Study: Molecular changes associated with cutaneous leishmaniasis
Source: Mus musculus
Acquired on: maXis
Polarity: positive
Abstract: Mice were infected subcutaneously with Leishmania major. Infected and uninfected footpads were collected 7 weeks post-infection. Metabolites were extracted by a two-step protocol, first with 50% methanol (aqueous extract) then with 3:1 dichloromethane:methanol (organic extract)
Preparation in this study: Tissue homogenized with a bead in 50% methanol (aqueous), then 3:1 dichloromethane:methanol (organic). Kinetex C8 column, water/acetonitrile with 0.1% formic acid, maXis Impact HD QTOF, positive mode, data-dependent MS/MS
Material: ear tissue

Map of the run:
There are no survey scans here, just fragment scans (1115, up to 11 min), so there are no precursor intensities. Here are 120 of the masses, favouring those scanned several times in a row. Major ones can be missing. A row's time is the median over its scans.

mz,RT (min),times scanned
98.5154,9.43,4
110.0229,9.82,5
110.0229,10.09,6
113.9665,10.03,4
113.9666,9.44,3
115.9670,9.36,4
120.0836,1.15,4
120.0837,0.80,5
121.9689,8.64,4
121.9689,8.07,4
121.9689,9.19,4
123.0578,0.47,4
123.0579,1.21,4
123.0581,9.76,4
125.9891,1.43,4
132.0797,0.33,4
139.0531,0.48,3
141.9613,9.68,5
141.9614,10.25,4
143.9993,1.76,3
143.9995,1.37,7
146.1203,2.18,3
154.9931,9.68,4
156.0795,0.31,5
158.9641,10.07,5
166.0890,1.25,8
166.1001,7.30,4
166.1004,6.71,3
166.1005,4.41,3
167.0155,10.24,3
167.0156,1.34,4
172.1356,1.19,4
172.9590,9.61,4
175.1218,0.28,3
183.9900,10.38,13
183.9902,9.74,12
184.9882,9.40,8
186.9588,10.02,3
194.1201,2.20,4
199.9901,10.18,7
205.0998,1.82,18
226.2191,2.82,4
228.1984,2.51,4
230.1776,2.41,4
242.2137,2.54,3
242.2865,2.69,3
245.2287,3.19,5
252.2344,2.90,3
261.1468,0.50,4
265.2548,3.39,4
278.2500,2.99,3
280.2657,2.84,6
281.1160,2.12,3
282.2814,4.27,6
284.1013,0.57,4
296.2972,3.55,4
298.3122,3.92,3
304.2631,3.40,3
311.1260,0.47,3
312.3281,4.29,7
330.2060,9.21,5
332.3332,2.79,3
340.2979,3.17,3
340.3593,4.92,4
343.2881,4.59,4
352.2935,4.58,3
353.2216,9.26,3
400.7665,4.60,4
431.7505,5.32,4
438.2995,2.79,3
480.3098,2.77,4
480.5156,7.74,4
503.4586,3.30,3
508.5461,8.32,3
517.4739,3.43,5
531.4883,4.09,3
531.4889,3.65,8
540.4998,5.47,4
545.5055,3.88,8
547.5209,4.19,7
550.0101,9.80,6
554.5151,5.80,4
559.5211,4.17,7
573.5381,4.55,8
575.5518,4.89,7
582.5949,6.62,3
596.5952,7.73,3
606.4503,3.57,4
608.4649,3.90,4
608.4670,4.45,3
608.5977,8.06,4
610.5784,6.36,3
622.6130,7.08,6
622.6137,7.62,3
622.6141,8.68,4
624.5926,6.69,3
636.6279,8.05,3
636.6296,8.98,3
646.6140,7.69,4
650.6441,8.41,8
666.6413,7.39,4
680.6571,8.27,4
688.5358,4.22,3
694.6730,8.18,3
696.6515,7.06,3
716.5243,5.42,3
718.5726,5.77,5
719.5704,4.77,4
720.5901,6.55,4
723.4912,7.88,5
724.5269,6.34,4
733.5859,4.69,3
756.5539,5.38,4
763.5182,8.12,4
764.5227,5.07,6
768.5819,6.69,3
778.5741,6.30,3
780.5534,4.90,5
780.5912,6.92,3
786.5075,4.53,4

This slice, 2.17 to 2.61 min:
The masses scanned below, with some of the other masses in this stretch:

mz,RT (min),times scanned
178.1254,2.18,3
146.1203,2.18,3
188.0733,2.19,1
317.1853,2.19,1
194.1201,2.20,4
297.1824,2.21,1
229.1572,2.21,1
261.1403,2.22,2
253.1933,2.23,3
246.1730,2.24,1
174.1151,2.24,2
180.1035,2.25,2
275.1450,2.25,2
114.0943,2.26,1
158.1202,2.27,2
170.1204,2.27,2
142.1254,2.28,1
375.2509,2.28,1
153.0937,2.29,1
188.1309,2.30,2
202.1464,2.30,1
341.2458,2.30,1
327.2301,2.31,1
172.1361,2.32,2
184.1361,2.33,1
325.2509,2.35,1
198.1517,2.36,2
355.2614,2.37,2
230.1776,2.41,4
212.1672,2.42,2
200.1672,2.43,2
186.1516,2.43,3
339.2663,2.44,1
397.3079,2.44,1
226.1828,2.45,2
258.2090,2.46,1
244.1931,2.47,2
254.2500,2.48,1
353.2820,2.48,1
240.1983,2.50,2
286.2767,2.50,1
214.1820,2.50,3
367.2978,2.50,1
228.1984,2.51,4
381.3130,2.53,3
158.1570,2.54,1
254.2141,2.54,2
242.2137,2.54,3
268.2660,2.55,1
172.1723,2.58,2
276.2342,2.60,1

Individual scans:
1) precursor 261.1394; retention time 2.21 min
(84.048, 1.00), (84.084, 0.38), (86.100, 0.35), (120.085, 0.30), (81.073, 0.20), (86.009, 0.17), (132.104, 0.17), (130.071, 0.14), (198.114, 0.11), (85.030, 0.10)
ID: No formula scored well. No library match.

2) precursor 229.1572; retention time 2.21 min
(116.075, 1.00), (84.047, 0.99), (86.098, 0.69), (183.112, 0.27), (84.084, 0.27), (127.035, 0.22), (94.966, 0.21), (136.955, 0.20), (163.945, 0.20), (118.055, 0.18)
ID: No formula scored well. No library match.

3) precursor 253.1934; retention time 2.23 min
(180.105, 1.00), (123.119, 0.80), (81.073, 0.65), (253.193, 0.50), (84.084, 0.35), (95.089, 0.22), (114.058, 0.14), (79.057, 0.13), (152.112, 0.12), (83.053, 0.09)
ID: No formula scored well. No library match.

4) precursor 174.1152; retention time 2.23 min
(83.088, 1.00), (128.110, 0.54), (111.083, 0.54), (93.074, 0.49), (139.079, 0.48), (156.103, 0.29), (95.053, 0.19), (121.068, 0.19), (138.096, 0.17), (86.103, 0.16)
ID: Losses from the precursor: H2O + NH3 to 139.079, CH2O2 to 128.110. No formula scored well. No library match.

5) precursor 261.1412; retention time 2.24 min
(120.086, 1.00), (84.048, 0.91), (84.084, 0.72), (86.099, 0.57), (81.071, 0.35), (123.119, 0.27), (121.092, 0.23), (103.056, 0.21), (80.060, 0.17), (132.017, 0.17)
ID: No formula scored well. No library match.

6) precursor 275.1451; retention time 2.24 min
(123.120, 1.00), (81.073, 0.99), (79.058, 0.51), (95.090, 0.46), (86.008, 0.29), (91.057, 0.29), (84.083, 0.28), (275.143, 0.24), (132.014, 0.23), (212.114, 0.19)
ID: No formula scored well. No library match.

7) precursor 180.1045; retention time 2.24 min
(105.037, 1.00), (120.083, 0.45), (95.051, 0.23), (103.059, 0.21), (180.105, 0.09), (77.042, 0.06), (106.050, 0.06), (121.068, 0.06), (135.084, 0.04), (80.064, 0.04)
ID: Best ion formula, uncertain: C10H14NO2+. Some main peaks are unassigned, so the spectrum may be mixed.

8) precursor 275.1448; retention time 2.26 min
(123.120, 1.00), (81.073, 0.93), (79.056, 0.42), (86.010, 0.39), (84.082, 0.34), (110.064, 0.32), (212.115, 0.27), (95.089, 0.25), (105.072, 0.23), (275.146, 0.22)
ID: No formula scored well. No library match.

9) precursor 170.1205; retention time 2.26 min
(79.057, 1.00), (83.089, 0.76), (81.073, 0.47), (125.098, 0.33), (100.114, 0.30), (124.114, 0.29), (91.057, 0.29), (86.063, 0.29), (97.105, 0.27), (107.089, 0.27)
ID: Losses from the precursor: CH3NO to 125.098, C3H9NO2 to 79.057. No formula scored well. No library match.

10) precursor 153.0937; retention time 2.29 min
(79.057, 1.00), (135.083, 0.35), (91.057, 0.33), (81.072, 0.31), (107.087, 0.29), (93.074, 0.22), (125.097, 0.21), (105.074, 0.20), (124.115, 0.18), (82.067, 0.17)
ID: Losses from the precursor: H2O to 135.083. No formula scored well. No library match.

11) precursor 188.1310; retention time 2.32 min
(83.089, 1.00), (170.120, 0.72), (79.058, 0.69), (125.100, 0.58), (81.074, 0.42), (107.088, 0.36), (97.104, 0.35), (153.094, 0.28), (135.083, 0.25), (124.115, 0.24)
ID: Losses from the precursor: H2O to 170.120, H2O + NH3 to 153.094, CH2O2 + H2O to 124.115. No formula scored well. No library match.

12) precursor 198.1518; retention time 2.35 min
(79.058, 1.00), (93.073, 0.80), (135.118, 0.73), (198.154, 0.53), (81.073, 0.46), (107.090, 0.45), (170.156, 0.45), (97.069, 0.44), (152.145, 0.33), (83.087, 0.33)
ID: Losses from the precursor: CO to 170.156, C3H9NO2 to 107.090. No formula scored well. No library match.

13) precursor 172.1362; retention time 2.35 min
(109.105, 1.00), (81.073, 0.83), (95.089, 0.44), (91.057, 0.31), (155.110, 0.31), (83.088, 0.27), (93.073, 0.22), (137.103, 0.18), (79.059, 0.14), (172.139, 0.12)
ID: Losses from the precursor: NH3 to 155.110, C3H9NO2 to 81.073. No formula scored well. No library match.

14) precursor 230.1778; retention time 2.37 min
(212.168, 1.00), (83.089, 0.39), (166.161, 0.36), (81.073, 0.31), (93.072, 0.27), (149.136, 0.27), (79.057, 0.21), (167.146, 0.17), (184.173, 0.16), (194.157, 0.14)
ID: Losses from the precursor: H2O to 212.168, 2 H2O to 194.157, CH2O2 to 184.173, CH2O2 + H2O to 166.161. No formula scored well. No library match.

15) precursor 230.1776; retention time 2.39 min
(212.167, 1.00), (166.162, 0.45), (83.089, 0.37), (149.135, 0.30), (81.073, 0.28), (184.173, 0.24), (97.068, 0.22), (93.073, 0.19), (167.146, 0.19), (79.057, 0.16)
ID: Losses from the precursor: H2O to 212.167, CH2O2 to 184.173, CH2O2 + H2O to 166.162. No formula scored well. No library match.

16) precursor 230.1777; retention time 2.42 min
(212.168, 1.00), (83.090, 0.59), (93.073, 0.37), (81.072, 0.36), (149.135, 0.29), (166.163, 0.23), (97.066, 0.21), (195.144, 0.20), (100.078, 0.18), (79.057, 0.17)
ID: Losses from the precursor: H2O to 212.168, CH2O2 + H2O to 166.163. No formula scored well. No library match.

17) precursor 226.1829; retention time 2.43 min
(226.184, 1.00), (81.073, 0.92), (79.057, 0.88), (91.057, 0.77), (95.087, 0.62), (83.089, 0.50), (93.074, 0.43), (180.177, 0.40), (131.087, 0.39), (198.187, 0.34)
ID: Losses from the precursor: CO to 198.187, CH2O2 to 180.177. No formula scored well. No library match.

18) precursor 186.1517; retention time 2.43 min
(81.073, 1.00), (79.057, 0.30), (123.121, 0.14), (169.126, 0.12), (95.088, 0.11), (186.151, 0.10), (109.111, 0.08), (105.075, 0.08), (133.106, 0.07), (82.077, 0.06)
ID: Losses from the precursor: NH3 to 169.126, C3H9NO2 to 95.088. No formula scored well. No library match.

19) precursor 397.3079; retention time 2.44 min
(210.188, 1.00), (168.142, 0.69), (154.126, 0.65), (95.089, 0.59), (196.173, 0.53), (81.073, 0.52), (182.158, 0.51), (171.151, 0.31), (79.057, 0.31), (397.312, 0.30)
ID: No formula scored well. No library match.

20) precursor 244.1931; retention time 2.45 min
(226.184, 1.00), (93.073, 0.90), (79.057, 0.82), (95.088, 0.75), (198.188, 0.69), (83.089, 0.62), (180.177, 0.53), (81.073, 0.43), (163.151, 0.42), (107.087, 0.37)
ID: Best ion formula, uncertain: C13H26NO3+. A better scan would help confirm this. Some main peaks are unassigned, so the spectrum may be mixed.

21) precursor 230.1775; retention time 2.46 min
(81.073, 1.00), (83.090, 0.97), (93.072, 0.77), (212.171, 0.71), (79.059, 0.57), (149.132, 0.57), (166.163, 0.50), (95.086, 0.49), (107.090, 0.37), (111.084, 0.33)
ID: Losses from the precursor: CH2O2 + H2O to 166.163. No formula scored well. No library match.

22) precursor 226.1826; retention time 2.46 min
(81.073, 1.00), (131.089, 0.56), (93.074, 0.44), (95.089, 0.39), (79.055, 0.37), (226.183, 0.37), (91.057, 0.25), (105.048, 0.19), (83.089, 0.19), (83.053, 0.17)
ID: No formula scored well. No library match.

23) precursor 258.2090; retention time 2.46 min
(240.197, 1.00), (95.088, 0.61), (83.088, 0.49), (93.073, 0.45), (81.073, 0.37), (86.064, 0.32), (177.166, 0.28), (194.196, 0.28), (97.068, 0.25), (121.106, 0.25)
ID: Best ion formula, uncertain: C14H28NO3+. A better scan would help confirm this. Some main peaks are unassigned, so the spectrum may be mixed.

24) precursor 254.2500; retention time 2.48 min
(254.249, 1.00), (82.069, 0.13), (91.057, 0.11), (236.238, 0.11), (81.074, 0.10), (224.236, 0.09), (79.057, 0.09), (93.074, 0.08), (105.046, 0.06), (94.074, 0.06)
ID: No formula scored well. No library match.

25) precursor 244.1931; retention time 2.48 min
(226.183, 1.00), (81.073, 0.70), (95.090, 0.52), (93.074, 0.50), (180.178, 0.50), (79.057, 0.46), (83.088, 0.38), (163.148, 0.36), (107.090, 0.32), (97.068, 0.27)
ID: Best ion formula, uncertain: C13H26NO3+. A better scan would help confirm this. Some main peaks are unassigned, so the spectrum may be mixed.

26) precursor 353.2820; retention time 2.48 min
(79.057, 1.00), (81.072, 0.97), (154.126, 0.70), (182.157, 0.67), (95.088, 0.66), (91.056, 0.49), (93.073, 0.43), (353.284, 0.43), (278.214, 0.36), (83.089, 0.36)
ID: No formula scored well. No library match.

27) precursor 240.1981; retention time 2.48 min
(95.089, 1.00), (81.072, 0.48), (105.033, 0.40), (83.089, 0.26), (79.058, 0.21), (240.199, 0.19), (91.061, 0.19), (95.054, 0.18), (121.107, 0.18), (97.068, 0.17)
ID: Best ion formula, uncertain: C14H26NO2+. A better scan would help confirm this. Some main peaks are unassigned, so the spectrum may be mixed.

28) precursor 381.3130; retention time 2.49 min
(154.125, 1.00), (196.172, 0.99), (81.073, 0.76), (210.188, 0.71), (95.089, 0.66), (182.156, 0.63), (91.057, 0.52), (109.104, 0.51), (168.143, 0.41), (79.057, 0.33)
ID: Best ion formula, uncertain: C22H41N2O3+. A better scan would help confirm this. Some main peaks are unassigned, so the spectrum may be mixed.

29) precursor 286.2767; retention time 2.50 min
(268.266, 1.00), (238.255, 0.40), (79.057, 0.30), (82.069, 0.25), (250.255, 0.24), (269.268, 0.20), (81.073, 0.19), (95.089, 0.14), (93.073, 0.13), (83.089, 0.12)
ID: Best ion formula, uncertain: C17H36NO2+. A better scan would help confirm this.
Assigned peaks: 268.266 C17H34NO+ (loss of H2O); 250.255 C17H32N+ (loss of 2 H2O); 238.255 C16H32N+ (loss of CH4O2)

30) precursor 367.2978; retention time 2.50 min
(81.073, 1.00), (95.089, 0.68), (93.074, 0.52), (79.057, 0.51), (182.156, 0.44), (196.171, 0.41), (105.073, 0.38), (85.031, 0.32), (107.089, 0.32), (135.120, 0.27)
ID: No formula scored well. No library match.

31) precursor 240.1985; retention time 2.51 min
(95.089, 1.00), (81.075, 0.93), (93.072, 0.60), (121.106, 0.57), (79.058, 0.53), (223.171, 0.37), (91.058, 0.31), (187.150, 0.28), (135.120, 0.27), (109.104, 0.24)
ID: Losses from the precursor: NH3 to 223.171. No formula scored well. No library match.

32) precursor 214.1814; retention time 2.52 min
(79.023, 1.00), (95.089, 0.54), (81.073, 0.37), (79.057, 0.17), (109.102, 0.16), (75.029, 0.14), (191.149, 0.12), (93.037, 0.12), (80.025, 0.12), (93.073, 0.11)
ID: Ion C12H24NO2+, likely [M+NH4]+ of C12H20O2; structure open. Some main peaks are unassigned, so the spectrum may be mixed.

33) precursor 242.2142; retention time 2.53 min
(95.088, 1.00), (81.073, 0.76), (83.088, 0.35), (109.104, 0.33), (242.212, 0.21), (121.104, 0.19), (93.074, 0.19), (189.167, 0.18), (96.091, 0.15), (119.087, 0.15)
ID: Composition C14H28NO2+; not identified further. Some main peaks are unassigned, so the spectrum may be mixed.

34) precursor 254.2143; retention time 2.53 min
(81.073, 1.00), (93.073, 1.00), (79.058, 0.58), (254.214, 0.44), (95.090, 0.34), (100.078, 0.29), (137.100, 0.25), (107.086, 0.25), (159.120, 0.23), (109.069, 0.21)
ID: No formula scored well. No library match.

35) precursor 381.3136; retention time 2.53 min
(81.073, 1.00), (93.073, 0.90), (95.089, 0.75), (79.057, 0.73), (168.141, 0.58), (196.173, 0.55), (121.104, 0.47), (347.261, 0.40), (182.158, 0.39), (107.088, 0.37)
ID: Best ion formula, uncertain: C22H41N2O3+. Some main peaks are unassigned, so the spectrum may be mixed.

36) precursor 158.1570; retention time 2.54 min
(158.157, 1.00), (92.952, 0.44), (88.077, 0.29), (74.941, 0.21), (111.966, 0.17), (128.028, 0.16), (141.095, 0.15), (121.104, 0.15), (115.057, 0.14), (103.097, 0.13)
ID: No formula scored well. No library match.

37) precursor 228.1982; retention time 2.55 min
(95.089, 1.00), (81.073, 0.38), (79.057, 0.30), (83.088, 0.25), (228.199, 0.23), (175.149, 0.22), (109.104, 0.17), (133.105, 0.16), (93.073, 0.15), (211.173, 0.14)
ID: Losses from the precursor: NH3 to 211.173. No formula scored well. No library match.

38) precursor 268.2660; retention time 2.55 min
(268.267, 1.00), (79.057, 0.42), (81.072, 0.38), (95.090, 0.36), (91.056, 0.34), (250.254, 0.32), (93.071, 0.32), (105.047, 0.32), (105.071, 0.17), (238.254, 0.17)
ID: No formula scored well. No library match.

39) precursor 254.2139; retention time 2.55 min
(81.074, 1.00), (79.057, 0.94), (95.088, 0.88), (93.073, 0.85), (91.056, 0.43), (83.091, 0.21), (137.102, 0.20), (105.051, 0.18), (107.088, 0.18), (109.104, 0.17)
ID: Best ion formula, uncertain: C15H28NO2+. A better scan would help confirm this. Some main peaks are unassigned, so the spectrum may be mixed.

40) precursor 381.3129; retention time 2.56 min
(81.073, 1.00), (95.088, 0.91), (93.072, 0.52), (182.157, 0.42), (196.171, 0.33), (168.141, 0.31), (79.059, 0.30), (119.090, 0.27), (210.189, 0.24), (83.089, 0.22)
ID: Best ion formula, uncertain: C22H41N2O3+. A better scan would help confirm this. Some main peaks are unassigned, so the spectrum may be mixed.

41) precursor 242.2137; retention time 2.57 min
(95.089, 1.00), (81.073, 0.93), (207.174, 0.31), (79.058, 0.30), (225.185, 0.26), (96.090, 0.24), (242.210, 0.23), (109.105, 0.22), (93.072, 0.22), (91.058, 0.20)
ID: Composition C14H28NO2+; not identified further. Some main peaks are unassigned, so the spectrum may be mixed.

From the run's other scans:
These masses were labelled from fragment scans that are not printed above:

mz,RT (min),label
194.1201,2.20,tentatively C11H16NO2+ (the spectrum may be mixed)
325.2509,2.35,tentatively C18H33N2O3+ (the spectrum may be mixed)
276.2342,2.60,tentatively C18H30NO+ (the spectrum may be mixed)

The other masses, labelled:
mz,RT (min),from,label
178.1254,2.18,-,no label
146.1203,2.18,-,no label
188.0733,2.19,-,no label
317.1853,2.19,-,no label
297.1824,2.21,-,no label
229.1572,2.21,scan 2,no label
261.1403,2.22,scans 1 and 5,no label
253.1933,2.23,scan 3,no label
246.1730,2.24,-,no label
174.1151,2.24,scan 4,no label
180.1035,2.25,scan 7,tentatively C10H14NO2+ (the spectrum may be mixed)
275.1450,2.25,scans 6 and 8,no label
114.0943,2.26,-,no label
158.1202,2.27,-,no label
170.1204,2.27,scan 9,no label
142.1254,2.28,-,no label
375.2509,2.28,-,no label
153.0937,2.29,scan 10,no label
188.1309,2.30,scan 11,no label
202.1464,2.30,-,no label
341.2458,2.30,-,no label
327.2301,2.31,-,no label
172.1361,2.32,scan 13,no label
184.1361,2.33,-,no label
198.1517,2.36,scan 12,no label
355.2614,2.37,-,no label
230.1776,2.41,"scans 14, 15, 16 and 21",no label
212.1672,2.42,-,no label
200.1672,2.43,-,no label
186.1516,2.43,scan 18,no label
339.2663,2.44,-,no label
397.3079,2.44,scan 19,no label
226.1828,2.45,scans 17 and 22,no label
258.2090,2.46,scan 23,tentatively C14H28NO3+ (the spectrum may be mixed)
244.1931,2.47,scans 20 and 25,tentatively C13H26NO3+ (the spectrum may be mixed)
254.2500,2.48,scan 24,no label
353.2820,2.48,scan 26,no label
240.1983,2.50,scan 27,tentatively C14H26NO2+ (the spectrum may be mixed)
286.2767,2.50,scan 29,tentatively C17H36NO2+
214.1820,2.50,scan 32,probably C12H20O2 [M+NH4]+ (the spectrum may be mixed)
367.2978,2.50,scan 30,no label
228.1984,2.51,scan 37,no label
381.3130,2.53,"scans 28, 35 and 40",tentatively C22H41N2O3+ (the spectrum may be mixed)
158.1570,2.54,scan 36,no label
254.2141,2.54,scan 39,tentatively C15H28NO2+ (the spectrum may be mixed)
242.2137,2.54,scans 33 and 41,probably C14H28NO2+ (the spectrum may be mixed)
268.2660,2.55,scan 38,no label
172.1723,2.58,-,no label